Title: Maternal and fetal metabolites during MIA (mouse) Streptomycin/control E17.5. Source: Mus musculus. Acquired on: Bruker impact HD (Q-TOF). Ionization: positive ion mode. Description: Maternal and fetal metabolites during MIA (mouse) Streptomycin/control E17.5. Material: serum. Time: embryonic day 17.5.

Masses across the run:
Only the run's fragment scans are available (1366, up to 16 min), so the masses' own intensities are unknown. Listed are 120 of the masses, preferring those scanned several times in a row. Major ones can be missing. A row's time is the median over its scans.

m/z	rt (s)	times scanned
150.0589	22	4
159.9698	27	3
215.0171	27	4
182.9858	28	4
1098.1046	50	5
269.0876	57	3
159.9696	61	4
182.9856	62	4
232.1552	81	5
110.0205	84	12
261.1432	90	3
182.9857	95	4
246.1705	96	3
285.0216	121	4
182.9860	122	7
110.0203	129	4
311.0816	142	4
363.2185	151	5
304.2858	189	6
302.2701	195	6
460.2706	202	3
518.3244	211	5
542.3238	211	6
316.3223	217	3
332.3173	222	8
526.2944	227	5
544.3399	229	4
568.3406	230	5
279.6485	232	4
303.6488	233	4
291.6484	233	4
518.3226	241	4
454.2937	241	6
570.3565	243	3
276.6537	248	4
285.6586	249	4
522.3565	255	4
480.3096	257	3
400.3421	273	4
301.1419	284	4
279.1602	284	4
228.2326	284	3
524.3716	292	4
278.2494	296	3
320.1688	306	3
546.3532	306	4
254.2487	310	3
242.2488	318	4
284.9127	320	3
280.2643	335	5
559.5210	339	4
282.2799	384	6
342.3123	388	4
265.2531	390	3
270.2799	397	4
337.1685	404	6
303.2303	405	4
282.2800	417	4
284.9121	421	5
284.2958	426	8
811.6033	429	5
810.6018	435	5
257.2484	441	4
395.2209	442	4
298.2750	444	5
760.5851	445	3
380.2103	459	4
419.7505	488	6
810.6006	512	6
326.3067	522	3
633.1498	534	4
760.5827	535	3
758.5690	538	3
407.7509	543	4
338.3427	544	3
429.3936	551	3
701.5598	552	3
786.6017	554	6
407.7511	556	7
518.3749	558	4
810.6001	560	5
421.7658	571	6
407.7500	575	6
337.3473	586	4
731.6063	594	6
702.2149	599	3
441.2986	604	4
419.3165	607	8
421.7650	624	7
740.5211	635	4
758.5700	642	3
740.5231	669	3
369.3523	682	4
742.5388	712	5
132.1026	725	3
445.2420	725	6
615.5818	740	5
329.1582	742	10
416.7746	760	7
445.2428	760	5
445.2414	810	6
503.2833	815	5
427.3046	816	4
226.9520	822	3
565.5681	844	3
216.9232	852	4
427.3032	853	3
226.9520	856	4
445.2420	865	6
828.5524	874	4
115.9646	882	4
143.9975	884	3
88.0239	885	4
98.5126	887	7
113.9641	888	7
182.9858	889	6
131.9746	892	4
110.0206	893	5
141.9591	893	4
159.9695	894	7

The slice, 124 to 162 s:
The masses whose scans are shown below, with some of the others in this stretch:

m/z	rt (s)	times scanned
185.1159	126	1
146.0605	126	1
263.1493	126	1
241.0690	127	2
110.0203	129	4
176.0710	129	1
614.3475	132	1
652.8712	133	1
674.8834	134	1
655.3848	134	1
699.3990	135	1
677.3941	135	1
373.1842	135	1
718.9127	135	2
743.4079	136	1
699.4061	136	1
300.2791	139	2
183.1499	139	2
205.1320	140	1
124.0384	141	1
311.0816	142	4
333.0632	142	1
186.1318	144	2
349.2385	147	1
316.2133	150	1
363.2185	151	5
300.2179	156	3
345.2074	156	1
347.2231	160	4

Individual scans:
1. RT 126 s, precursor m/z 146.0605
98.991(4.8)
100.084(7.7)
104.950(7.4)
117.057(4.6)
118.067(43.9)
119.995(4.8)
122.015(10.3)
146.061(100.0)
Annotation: Mass differences fit CO to 118.067. Tentative composition C9H8NO+. This scan alone may not settle the call.

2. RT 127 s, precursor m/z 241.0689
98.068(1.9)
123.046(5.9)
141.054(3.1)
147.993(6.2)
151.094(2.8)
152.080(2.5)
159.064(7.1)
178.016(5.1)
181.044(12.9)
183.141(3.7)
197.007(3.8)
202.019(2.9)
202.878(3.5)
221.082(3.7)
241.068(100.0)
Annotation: Tentative composition C9H14NaO6+.

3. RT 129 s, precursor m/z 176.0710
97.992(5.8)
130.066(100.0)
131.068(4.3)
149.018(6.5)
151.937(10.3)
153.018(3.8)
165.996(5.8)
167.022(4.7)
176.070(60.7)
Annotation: Mass differences fit CH2O2 to 130.066. C10H10NO2+; most likely C10H9NO2 as [M+H]+. No structure assigned. This scan alone may not settle the call. (p = 0.87).
Chance of each structure for C10H9NO2 [M+H]+: Indole-3-acetic acid, O=C(O)Cc1c[nH]c2ccccc12 0.22; 1,4-dihydroquinoline-4-carboxylic acid, O=C(O)C1C=CNc2ccccc21 0.04; none of these 0.74

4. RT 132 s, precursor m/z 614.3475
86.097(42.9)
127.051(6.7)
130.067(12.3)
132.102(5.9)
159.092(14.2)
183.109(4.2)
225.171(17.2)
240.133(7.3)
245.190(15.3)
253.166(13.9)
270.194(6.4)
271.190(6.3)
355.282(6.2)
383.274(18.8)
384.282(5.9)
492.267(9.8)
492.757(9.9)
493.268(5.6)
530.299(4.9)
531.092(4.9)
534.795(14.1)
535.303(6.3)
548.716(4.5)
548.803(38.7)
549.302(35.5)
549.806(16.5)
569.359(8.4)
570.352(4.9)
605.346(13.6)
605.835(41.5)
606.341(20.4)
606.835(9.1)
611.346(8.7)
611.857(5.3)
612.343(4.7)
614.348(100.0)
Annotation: Unassigned.

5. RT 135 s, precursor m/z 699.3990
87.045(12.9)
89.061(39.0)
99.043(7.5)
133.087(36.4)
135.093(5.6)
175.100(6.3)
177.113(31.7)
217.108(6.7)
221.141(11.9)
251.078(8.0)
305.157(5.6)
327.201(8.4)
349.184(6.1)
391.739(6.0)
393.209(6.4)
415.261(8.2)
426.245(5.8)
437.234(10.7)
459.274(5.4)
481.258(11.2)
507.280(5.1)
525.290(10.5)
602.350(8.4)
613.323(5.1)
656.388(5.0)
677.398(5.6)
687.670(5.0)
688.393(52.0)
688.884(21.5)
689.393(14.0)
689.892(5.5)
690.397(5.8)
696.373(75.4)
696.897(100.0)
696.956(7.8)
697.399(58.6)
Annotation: Unassigned.

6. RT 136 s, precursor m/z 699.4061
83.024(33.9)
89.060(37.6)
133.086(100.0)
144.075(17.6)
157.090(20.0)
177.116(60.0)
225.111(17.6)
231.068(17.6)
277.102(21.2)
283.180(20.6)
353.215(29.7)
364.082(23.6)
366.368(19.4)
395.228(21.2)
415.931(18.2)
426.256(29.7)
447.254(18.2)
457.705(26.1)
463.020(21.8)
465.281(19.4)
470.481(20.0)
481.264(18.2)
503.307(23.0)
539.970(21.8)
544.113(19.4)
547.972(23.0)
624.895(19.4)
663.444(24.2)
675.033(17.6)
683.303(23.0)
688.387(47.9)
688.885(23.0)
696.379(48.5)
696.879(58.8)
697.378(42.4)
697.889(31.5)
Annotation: Not annotated.

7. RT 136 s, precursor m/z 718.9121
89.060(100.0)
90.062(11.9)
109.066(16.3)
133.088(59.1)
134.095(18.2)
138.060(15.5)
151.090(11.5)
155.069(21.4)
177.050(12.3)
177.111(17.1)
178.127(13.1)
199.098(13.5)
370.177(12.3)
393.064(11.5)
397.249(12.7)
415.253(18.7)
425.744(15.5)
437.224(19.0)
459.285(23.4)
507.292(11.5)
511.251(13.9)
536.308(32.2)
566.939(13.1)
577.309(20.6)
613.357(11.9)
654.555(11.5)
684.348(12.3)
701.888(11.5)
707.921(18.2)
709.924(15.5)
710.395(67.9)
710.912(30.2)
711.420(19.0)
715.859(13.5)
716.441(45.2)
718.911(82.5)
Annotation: Mass differences fit NH3 to 701.888.

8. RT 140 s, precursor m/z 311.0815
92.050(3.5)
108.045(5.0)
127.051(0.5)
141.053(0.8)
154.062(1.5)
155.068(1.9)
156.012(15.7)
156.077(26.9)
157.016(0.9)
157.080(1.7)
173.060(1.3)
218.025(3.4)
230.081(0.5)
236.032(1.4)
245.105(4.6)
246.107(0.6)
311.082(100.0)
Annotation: Peaks explained: 156.077 C6H10N3O2+, 156.012 C6H6NO2S+. [M+H]+ of Sulfadimethoxine (C12H14N4O4S); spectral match. COc1cc(NS(=O)(=O)c2ccc(N)cc2)nc(OC)n1 Could also be Sulfadoxine (COc1ncnc(NS(=O)(=O)c2ccc(N)cc2)c1OC).

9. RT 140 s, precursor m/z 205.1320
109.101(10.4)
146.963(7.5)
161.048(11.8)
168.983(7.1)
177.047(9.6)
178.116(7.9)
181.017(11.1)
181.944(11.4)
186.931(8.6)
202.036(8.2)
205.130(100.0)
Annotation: Ion formula C10H18N2NaO+; adduct and structure open. This ion alone may not settle the call.

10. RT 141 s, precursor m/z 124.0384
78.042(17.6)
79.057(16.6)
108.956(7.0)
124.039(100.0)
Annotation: Tentative composition C6H6NO2+. This scan alone may not settle the call.

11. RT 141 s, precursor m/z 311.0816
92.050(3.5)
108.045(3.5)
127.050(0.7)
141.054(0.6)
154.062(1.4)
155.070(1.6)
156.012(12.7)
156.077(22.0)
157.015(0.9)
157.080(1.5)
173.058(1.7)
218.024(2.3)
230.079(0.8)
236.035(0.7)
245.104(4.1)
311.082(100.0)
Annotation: Fragments: 156.077 C6H10N3O2+, 156.012 C6H6NO2S+. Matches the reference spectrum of Sulfadimethoxine. Formula C12H14N4O4S, ion [M+H]+, structure COc1cc(NS(=O)(=O)c2ccc(N)cc2)nc(OC)n1. The spectrum does not separate it from Sulfadoxine (COc1ncnc(NS(=O)(=O)c2ccc(N)cc2)c1OC).

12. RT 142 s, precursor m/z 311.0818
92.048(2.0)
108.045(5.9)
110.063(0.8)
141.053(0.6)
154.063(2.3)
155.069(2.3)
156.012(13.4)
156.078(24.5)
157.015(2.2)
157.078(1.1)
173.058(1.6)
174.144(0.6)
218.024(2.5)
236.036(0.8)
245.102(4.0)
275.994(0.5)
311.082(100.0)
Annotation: Assigned ions: 245.102 C12H13N4O2+, 218.024 C6H8N3O4S+, 156.012 C6H6NO2S+, 108.045 C6H6NO+, 92.048 C6H6N+. [M+H]+ of Sulfadimethoxine (C12H14N4O4S); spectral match. COc1cc(NS(=O)(=O)c2ccc(N)cc2)nc(OC)n1 Ambiguous: Sulfadoxine (COc1ncnc(NS(=O)(=O)c2ccc(N)cc2)c1OC) fits too.

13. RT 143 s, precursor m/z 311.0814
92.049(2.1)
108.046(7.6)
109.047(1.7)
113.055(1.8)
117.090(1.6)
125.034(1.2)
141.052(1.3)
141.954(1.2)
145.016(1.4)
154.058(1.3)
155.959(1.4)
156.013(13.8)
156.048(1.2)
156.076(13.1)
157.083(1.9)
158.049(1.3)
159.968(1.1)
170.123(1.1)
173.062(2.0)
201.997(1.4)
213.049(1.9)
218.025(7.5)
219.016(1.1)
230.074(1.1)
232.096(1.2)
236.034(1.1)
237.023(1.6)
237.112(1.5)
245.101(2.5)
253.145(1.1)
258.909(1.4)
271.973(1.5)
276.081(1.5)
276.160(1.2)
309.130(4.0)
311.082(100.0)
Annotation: Assigned product ions: 156.076 C6H10N3O2+, 156.013 C6H6NO2S+. [M+H]+ of C12H14N4O4S; best candidate, uncertain: Sulfadimethoxine, COc1cc(NS(=O)(=O)c2ccc(N)cc2)nc(OC)n1. (p = 0.58). Class: Benzene and substituted derivatives.
Chance of each structure for C12H14N4O4S [M+H]+: Sulfadimethoxine, COc1cc(NS(=O)(=O)c2ccc(N)cc2)nc(OC)n1 0.58; sulphamoprine, COc1cc(OC)nc(NS(=O)(=O)c2ccc(N)cc2)n1 0.13; Sulfadoxine, COc1ncnc(NS(=O)(=O)c2ccc(N)cc2)c1OC 0.10; none of these 0.19

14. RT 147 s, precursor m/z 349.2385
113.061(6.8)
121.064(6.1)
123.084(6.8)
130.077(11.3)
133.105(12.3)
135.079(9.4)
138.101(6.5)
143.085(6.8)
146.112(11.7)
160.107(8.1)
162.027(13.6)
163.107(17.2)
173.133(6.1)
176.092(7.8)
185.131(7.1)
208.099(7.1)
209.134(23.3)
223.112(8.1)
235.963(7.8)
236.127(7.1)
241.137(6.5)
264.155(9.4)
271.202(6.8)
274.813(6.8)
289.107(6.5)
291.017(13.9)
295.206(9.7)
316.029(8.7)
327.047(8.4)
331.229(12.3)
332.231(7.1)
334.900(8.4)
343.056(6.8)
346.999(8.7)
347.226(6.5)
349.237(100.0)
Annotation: Mass differences fit H2O to 331.229, 3 H2O to 295.206. Assigned product ions: 331.229 C21H31O3+, 295.206 C21H27O+. Tentative composition C21H33O4+.

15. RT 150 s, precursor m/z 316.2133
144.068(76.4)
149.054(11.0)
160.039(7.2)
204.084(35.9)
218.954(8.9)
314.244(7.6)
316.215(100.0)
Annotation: Ion formula C16H30NO5+; adduct and structure open. This scan alone may not settle the call. Some main peaks are unassigned, so the spectrum may be mixed.

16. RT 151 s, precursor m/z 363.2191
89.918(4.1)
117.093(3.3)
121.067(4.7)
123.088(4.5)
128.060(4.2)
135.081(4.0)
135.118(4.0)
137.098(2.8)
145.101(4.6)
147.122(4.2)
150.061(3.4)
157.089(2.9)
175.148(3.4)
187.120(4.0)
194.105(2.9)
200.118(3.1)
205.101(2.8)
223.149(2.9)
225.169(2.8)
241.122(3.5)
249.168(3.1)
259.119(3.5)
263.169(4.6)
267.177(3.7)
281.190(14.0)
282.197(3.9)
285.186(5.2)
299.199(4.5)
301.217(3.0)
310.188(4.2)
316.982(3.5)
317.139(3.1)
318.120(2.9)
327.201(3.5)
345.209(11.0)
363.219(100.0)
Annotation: Mass differences fit H2O to 345.209. Peaks explained: 345.209 C21H29O4+, 281.190 C20H25O+. Tentative composition C21H31O5+.

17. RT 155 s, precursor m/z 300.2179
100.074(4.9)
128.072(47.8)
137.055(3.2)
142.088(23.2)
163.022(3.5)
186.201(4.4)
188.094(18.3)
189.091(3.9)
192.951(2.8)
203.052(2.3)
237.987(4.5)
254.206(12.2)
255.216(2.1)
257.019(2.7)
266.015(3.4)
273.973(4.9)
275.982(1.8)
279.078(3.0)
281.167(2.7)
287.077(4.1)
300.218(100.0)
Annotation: C16H30NO4+; most likely C16H29NO4 as [M+H]+. No structure assigned. This scan alone may not settle the call. (p = 0.78)

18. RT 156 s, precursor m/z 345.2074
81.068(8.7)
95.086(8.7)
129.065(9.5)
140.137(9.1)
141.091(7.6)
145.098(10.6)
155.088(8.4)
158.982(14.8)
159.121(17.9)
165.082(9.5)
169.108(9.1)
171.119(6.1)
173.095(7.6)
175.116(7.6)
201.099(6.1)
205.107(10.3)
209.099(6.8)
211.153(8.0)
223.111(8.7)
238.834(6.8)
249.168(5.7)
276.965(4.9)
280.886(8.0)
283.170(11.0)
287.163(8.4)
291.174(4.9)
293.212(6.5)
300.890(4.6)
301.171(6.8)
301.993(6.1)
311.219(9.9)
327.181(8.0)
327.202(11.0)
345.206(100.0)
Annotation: Mass differences fit 3 H2O to 291.174. Assigned product ions: 283.170 C19H23O2+, 95.086 C7H11+. Tentative composition C21H29O4+.

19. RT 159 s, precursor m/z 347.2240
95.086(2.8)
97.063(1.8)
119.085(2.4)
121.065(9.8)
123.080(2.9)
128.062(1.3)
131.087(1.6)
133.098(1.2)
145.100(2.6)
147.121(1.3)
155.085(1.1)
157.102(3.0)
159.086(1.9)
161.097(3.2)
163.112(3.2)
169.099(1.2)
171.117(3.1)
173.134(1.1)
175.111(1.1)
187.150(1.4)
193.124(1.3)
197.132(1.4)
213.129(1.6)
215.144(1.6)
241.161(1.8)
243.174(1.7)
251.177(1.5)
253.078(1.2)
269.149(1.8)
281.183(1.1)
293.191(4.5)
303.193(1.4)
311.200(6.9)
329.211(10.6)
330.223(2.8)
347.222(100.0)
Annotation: The precursor loses H2O (water) to 329.211, H4O2 (two waters) to 311.200. C21H30O4, [M+H]+: Corticosterone or an isomer (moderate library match). CC12CCC(=O)C=C1CCC1C2C(O)CC2(C)C(C(=O)CO)CCC12

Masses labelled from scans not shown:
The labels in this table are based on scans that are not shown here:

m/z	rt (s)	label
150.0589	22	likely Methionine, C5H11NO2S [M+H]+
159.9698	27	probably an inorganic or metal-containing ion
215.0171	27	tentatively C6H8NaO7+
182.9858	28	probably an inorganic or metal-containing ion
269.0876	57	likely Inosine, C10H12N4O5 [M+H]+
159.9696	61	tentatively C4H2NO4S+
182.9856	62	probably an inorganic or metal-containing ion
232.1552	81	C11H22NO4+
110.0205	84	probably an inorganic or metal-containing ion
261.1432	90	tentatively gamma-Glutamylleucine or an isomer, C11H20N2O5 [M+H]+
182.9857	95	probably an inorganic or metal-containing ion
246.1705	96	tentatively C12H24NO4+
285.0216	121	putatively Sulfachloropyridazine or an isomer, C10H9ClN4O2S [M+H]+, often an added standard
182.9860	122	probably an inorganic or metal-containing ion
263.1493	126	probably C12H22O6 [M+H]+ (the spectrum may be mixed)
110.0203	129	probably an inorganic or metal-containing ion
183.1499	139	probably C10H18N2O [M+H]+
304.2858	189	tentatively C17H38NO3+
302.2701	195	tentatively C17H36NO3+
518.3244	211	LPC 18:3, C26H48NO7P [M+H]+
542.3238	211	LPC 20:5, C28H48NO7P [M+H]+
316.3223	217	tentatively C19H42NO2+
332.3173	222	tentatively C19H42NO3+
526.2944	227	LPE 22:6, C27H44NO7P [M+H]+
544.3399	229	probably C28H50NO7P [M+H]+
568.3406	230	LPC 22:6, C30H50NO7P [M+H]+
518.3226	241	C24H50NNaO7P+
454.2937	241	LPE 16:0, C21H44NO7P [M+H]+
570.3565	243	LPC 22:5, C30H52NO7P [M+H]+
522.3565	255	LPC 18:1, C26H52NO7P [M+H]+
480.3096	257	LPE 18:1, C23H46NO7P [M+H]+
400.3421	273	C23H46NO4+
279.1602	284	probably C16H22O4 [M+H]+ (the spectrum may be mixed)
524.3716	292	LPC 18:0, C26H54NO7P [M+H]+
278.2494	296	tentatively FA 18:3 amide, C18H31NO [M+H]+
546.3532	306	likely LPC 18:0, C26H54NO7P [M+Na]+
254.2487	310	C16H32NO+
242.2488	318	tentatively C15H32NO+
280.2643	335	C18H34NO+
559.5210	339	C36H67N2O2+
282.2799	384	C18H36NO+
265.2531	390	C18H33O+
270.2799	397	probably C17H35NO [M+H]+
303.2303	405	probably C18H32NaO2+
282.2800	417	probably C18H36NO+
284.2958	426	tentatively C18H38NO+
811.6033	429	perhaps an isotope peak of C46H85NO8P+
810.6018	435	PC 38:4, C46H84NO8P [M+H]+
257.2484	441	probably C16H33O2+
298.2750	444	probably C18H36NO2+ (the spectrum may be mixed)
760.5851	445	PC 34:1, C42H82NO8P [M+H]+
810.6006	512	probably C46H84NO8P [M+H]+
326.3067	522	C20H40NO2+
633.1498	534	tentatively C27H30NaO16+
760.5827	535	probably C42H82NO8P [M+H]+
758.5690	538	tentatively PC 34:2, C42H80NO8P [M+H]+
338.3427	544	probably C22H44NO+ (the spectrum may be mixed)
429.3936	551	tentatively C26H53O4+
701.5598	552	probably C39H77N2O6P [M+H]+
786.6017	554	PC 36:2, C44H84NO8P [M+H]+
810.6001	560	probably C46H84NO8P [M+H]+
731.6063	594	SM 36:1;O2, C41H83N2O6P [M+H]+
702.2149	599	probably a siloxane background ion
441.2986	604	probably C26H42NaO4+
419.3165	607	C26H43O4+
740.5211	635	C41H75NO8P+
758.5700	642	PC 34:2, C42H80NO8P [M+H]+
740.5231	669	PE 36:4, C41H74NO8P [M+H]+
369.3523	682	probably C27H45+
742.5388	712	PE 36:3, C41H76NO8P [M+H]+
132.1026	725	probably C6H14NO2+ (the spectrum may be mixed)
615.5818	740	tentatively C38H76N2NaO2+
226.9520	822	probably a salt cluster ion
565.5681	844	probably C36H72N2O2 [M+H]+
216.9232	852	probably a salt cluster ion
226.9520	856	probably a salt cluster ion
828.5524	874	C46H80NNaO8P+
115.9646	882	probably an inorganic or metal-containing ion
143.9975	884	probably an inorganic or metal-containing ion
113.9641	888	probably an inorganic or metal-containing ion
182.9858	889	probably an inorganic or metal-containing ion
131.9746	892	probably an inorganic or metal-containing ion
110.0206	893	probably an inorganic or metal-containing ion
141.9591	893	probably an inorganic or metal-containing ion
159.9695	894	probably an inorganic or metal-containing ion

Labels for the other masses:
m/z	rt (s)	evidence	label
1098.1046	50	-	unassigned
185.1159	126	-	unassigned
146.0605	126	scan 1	tentatively C9H8NO+
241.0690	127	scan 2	tentatively C9H14NaO6+
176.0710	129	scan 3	probably C10H9NO2 [M+H]+
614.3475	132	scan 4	unassigned
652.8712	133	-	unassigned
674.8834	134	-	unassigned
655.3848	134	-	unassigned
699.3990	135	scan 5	unassigned
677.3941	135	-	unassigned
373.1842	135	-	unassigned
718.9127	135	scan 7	unassigned
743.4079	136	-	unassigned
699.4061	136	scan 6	unassigned
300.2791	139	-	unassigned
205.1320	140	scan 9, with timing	probably [M+Na]+ of the molecule that gives 183.1499 (C10H18N2O)
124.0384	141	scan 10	tentatively C6H6NO2+
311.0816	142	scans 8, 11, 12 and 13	putatively Sulfadimethoxine or an isomer, C12H14N4O4S [M+H]+, often an added standard
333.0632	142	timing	probably [M+Na]+ of the molecule that gives 311.0816 (putatively Sulfadimethoxine or an isomer), often an added standard
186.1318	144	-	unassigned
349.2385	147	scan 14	tentatively C21H33O4+
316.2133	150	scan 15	probably C16H30NO5+ (the spectrum may be mixed)
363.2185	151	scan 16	tentatively C21H31O5+
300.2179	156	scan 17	probably C16H29NO4 [M+H]+
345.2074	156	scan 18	tentatively C21H29O4+
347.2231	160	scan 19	tentatively Corticosterone or an isomer, C21H30O4 [M+H]+
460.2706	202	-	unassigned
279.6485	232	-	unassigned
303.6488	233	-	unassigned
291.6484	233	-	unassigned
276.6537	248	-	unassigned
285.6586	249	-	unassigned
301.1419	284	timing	probably [M+Na]+ of the molecule that gives 279.1602 (C16H22O4)
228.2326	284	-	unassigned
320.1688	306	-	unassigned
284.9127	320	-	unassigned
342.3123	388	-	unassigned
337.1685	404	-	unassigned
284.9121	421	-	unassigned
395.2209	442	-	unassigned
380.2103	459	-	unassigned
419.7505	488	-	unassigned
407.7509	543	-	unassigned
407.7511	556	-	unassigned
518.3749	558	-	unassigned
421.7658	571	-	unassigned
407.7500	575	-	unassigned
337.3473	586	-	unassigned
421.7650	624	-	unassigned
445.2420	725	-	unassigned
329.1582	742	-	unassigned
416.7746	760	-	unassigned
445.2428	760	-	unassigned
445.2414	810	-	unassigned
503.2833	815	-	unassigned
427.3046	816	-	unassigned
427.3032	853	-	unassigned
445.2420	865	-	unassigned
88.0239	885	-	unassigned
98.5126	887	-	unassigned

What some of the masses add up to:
- At 139 s, 2 masses probably come from one molecule, C10H18N2O: 183.1499 [M+H]+ and 205.1320 [M+Na]+.
- At 142 s, 2 masses probably come from one molecule, putatively Sulfadimethoxine or an isomer (C12H14N4O4S), often an added standard: 311.0816 [M+H]+ and 333.0632 [M+Na]+.
- At 284 s, 2 masses probably come from one molecule, C16H22O4: 279.1602 [M+H]+ and 301.1419 [M+Na]+.